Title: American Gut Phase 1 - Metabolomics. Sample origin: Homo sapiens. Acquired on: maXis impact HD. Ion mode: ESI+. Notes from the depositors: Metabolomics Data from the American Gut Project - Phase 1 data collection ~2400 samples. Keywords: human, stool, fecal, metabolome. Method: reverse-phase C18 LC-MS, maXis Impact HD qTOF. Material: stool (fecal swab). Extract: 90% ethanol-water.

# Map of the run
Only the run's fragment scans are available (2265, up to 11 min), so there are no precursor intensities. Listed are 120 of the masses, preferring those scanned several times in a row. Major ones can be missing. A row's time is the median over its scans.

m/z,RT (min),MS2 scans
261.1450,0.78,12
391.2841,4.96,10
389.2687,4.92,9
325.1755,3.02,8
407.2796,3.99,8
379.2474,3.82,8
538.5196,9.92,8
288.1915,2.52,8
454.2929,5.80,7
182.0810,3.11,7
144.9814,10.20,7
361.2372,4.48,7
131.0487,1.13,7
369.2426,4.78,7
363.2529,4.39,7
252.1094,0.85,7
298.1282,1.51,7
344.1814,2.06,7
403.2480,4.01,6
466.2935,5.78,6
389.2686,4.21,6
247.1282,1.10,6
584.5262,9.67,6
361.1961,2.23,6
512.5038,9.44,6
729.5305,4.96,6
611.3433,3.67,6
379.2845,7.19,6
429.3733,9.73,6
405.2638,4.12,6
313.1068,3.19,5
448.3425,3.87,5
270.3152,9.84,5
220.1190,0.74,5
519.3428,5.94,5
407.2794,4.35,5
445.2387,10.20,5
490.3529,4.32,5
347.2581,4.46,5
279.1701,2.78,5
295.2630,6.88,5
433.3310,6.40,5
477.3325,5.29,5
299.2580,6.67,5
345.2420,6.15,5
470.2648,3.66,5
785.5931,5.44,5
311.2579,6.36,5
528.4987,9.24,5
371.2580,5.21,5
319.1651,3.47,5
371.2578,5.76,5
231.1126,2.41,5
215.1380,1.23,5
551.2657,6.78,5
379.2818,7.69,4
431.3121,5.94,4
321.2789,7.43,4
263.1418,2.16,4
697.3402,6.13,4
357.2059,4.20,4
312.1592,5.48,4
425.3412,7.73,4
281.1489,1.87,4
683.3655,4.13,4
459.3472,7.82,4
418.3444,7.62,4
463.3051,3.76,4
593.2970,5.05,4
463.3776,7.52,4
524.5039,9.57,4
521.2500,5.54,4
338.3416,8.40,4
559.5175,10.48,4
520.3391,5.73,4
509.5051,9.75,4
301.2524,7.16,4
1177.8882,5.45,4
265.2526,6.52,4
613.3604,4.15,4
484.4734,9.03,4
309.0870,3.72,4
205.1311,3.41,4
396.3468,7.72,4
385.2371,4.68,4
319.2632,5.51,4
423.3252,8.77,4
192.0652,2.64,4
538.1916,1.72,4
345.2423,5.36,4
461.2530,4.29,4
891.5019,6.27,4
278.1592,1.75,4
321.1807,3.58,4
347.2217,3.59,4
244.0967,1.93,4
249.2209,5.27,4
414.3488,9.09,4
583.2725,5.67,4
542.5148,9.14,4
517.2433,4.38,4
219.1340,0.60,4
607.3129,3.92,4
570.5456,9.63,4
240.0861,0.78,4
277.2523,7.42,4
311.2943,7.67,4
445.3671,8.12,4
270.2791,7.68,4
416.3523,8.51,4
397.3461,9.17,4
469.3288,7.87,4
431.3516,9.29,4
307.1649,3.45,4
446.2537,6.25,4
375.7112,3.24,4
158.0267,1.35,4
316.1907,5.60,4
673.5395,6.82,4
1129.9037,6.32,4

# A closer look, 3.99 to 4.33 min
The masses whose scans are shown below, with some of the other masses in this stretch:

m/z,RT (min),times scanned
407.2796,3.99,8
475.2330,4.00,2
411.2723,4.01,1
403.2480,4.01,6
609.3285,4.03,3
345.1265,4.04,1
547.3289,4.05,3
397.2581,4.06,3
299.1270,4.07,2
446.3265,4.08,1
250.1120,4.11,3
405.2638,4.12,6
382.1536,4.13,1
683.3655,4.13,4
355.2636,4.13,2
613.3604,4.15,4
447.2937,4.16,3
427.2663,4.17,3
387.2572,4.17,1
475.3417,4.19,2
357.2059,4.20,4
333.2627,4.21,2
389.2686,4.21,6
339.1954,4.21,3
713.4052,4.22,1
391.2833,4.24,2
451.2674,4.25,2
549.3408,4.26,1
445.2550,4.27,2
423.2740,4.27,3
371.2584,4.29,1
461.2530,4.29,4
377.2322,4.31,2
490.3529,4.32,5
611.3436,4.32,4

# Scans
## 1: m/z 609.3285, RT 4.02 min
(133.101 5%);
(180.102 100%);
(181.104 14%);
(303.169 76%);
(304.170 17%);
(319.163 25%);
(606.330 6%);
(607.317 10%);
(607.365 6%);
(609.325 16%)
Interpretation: C33H45N4O7+; most likely C33H44N4O7 as [M+H]+. No structure assigned.
Peak assignments:
609.325: C33H45N4O7+ (precursor)
303.169: C17H23N2O3+
180.102: C10H14NO2+
133.101: C10H13+

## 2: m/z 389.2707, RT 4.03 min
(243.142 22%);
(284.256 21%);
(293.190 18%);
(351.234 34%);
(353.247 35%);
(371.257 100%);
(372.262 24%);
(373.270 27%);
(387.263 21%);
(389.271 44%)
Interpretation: Unassigned.

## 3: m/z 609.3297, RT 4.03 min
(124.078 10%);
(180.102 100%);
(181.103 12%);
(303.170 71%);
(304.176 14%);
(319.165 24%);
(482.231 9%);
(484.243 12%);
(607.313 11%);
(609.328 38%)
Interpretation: C33H45N4O7+; most likely C33H44N4O7 as [M+H]+. No structure assigned.
Peak assignments:
609.328: C33H45N4O7+ (precursor)
484.243: C26H34N3O6+ (C7H11NO lost)
482.231: C31H32NO4+
319.165: C17H23N2O4+
303.170: C17H23N2O3+
180.102: C10H14NO2+

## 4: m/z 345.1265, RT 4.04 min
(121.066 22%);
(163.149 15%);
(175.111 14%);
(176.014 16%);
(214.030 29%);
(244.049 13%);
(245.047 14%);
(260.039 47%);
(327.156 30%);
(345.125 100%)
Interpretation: Unknown.

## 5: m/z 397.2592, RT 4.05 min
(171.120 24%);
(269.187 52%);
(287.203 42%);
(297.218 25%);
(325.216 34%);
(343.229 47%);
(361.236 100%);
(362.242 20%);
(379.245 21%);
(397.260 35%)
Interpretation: Ion formula probably C22H37O6+.

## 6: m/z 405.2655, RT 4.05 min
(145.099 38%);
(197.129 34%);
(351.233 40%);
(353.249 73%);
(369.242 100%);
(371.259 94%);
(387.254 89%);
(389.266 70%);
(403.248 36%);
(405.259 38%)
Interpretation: Ion formula probably C24H37O5+.

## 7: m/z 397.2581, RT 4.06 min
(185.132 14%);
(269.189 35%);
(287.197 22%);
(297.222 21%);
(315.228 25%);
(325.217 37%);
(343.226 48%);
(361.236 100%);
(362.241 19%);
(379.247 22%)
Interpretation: C22H37O6+; most likely C22H36O6 as [M+H]+. No structure assigned.
Peak assignments:
379.247: C22H35O5+ (H2O lost)
361.236: C22H33O4+ (2 H2O lost)
343.226: C22H31O3+ (3 H2O lost)
269.189: C19H25O+
185.132: C14H17+

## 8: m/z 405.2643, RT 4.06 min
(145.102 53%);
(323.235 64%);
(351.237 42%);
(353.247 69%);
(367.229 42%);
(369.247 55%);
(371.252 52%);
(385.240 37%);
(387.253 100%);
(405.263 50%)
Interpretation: The ion is C24H37O5+.

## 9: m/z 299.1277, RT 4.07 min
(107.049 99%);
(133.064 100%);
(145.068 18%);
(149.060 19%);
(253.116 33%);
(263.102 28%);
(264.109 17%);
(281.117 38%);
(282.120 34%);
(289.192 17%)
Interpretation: Tentatively Enterolactone, O=C1OCC(Cc2cccc(O)c2)C1Cc1cccc(O)c1 or a related isomer (C18H18O4, [M+H]+).

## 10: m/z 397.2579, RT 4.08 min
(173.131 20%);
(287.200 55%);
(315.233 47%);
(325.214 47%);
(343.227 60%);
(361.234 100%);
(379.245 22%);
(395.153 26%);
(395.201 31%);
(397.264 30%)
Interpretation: C22H37O6+; most likely C22H36O6 as [M+H]+. No structure assigned.

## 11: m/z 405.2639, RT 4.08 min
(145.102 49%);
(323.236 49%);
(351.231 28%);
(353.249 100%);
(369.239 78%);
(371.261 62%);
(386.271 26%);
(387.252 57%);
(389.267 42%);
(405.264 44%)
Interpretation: The ion is C24H37O5+. This scan alone may not settle the call.

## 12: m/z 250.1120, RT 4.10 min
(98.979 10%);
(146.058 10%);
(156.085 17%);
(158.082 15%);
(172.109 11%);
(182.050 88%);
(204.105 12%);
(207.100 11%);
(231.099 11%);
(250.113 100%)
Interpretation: The ion is C11H16N5S+. This scan alone may not settle the call.

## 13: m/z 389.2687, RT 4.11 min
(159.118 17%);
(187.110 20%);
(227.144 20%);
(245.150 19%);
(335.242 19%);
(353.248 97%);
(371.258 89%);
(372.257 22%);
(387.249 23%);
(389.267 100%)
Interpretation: C24H37O4+; most likely C24H36O4 as [M+H]+. No structure assigned.

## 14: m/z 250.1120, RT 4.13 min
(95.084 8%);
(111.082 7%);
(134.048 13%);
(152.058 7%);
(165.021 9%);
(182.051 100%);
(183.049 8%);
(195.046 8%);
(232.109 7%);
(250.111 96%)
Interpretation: Ion formula probably C11H16N5S+. This scan alone may not settle the call.

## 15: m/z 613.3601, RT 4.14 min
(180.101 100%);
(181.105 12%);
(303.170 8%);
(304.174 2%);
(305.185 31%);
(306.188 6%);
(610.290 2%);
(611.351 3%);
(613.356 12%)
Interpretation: Ion formula probably C33H49N4O7+.
Peak assignments:
613.356: C33H49N4O7+ (precursor)
305.185: C17H25N2O3+
303.170: C17H23N2O3+
180.101: C10H14NO2+

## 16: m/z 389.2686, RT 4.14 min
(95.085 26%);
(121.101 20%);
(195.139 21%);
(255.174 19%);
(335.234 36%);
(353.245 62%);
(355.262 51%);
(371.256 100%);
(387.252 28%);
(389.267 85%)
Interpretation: C24H37O4+; most likely C24H36O4 as [M+H]+. No structure assigned.

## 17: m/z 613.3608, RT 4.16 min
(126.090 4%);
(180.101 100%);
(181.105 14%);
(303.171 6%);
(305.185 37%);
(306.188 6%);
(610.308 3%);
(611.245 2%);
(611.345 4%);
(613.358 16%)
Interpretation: Ion formula probably C33H49N4O7+.
Peak assignments:
613.358: C33H49N4O7+ (precursor)
305.185: C17H25N2O3+
180.101: C10H14NO2+
126.090: C7H12NO+

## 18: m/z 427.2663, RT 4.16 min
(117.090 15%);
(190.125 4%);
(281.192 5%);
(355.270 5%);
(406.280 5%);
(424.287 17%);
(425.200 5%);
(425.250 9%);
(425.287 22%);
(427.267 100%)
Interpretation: Unknown.

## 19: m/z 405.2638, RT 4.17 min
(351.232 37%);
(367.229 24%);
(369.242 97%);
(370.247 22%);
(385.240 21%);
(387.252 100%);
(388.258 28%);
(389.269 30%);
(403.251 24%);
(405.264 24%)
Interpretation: C24H37O5+; most likely C24H36O5 as [M+H]+. No structure assigned.
Peak assignments:
405.264: C24H37O5+ (precursor)
387.252: C24H35O4+ (H2O lost)
369.242: C24H33O3+ (2 H2O lost)
351.232: C24H31O2+ (3 H2O lost)
Candidates for C24H36O5 [M+H]+, with the chance of each:
3alpha-Hydroxy-1,7-dioxo-5beta-cholan-24-oic Acid, CC(CCC(=O)O)C1CCC2C3C(=O)CC4CC(O)CC(=O)C4(C)C3CCC12C: 5%
CC(CCC(=O)O)C1CCC2C3C(=O)C(O)C4CC(=O)CCC4(C)C3CCC12C: 5%
none of these: 90%

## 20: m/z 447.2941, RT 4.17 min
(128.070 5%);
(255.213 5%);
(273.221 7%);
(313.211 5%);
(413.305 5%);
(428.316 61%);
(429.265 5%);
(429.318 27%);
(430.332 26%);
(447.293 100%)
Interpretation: By mass alone: 128.070 C6H10NO2+.

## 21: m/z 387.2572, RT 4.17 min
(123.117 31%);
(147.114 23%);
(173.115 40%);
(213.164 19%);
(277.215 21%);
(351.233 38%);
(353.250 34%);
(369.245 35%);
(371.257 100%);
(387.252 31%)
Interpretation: Neutral losses: H2O to 369.245. By mass alone: 123.117 C9H15+.

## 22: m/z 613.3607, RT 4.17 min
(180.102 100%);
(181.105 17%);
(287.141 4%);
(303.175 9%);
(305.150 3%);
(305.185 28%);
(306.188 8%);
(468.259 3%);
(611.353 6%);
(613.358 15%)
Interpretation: Ion formula probably C33H49N4O7+.
Peak assignments:
613.358: C33H49N4O7+ (precursor)
305.185: C17H25N2O3+
303.175: C22H23O+
180.102: C10H14NO2+

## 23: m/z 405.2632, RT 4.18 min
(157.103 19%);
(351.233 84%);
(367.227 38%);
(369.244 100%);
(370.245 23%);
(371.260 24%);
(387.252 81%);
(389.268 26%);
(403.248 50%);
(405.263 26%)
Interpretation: C24H37O5+; most likely C24H36O5 as [M+H]+. No structure assigned.

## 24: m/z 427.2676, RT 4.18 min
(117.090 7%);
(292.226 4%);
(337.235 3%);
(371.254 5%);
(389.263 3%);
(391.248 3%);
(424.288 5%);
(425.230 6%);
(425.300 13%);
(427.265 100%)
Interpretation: No confident match or formula.

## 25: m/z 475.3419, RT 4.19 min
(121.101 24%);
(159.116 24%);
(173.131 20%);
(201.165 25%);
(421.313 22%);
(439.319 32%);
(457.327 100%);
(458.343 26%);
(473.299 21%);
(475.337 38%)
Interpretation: Ion formula probably C29H47O5+.

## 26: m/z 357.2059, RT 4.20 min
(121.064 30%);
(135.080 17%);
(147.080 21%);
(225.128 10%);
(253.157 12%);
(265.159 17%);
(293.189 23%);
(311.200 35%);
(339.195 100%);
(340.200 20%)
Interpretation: The ion is C22H29O4+.
Peak assignments:
339.195: C22H27O3+ (H2O lost)
311.200: C21H27O2+ (CH2O2 lost)
293.189: C21H25O+ (CH2O2 + H2O lost)
253.157: C18H21O+ (C4H8O3 lost)
147.080: C10H11O+
135.080: C9H11O+
121.064: C8H9O+

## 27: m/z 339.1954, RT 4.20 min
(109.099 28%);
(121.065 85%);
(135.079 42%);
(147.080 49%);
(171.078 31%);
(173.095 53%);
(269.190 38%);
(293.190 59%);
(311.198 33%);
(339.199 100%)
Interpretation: Neutral losses: CH2O2 to 293.190. By mass alone: 121.065 C8H9O+.

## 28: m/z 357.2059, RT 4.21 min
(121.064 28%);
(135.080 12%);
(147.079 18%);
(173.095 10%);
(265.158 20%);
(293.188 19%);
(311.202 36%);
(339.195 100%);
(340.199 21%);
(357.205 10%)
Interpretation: C22H29O4+; most likely C22H28O4 as [M+H]+. No structure assigned.
Peak assignments:
357.205: C22H29O4+ (precursor)
339.195: C22H27O3+ (H2O lost)
293.188: C21H25O+ (CH2O2 + H2O lost)
265.158: C19H21O+ (C3H8O3 lost)
173.095: C12H13O+ (C10H16O3 lost)
147.079: C10H11O+
135.080: C9H11O+
121.064: C8H9O+
Candidates for C22H28O4 [M+H]+, with the chance of each:
CC(C(=O)O)C1CCC2C3CCC4=CC(=O)C=CC4(C)C3C(=O)CC12C: 8%
CC1CC2C3CCC4=CC(=O)C=CC4(C)C3CCC2(C)C1C(=O)C(=O)O: 5%
CC(C(=O)O)C1CCC2C3CCC4=CC(=O)C=CC4(C)C3CC(=O)C12C (in silico): 5%
CC1CC2C3CCC4=CC(=O)C=CC4(C)C34OC4CC2(C)C1C(=O)CO: 4%
none of these: 78%

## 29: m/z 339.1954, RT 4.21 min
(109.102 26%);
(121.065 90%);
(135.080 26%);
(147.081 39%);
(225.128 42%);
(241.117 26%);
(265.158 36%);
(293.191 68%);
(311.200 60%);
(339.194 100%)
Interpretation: Appears at about the same time as scan 28, and together they fit one molecule, C22H28O4, as [M+H]+ there and [M+H-H2O]+ here. The ion is then C22H27O3+.
Peak assignments:
339.194: C22H27O3+ (precursor)
311.200: C21H27O2+ (CO lost)
265.158: C19H21O+ (C3H6O2 lost)
135.080: C9H11O+
121.065: C8H9O+
Candidates for C22H26O3 [M+H]+, with the chance of each:
CC12C=CC(=O)C=C1CCC1C2C=CC2(C)C1CCC21CCC(=O)O1: 19%
CC12C=CC(=O)C=C1C=CC1C2CCC2(C)C1CCC21CCC(=O)O1: 5%
none of these: 76%

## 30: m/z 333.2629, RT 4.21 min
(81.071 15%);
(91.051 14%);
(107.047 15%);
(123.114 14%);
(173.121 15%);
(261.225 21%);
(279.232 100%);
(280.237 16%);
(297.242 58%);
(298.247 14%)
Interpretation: Ion formula probably C18H37O5+.

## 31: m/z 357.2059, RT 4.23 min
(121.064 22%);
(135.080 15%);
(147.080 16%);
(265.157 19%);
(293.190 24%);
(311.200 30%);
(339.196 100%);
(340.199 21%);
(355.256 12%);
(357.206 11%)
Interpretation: The ion is C22H29O4+. Likely class: Steroids and steroid derivatives.
Peak assignments:
357.206: C22H29O4+ (precursor)
339.196: C22H27O3+ (H2O lost)
311.200: C21H27O2+ (CH2O2 lost)
293.190: C21H25O+ (CH2O2 + H2O lost)
147.080: C10H11O+
135.080: C9H11O+
121.064: C8H9O+

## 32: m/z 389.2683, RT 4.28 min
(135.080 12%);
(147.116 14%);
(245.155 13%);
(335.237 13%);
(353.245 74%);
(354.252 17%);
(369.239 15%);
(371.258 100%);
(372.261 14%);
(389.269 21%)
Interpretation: The ion is C24H37O4+.
Peak assignments:
389.269: C24H37O4+ (precursor)
371.258: C24H35O3+ (H2O lost)
353.245: C24H33O2+ (2 H2O lost)
335.237: C24H31O+ (3 H2O lost)
147.116: C11H15+
135.080: C9H11O+

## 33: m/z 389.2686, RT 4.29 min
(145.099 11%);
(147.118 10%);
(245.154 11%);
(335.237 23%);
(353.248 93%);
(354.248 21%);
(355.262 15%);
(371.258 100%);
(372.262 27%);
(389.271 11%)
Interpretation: The ion is C24H37O4+.
Peak assignments:
389.271: C24H37O4+ (precursor)
371.258: C24H35O3+ (H2O lost)
353.248: C24H33O2+ (2 H2O lost)
335.237: C24H31O+ (3 H2O lost)
245.154: C16H21O2+ (C8H16O2 lost)

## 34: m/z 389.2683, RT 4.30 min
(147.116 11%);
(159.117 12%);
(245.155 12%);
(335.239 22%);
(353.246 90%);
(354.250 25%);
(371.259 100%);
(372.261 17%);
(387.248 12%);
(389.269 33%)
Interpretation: The ion is C24H37O4+. This scan alone may not settle the call.

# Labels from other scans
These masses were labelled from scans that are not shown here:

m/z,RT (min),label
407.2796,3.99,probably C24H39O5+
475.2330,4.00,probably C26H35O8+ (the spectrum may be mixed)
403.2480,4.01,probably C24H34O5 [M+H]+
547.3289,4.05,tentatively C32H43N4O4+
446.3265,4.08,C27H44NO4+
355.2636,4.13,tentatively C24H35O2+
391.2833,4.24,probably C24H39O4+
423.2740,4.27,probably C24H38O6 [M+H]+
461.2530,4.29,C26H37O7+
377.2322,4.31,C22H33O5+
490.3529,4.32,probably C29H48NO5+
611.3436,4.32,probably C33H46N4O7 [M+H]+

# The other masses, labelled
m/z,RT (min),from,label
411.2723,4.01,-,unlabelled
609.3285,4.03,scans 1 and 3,probably C33H44N4O7 [M+H]+
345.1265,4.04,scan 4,unlabelled
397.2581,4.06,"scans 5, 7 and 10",probably C22H36O6 [M+H]+
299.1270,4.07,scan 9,"tentatively Enterolactone or an isomer, C18H18O4 [M+H]+"
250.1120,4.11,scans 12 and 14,probably C11H16N5S+
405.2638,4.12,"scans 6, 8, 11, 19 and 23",probably C24H36O5 [M+H]+
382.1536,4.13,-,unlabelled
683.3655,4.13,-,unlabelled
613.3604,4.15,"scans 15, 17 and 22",tentatively C33H49N4O7+
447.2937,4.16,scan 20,unlabelled
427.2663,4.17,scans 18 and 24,unlabelled
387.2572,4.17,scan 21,unlabelled
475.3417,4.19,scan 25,tentatively C29H47O5+
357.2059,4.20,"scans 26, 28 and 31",probably C22H28O4 [M+H]+
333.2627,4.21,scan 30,tentatively C18H37O5+
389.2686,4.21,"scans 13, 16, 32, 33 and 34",probably C24H36O4 [M+H]+
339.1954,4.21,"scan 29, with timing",probably [M+H-H2O]+ of the molecule that gives 357.2059 (C22H28O4)
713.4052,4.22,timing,probably [2M+H]+ of the molecule that gives 357.2059 (C22H28O4)
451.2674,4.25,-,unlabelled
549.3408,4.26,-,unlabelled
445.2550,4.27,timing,probably [M+Na]+ of the molecule that gives 423.2740 (C24H38O6)
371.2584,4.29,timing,probably [M+H-H2O]+ of the molecule that gives 389.2686 (C24H36O4)

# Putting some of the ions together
- At 4.20 min, 3 masses probably come from one molecule, C22H28O4: 357.2059 [M+H]+, 339.1954 [M+H-H2O]+ and 713.4052 [2M+H]+.
- At 4.21 min, 2 masses probably come from one molecule, C24H36O4: 389.2686 [M+H]+ and 371.2584 [M+H-H2O]+.
- At 4.27 min, 2 masses probably come from one molecule, C24H38O6: 423.2740 [M+H]+ and 445.2550 [M+Na]+.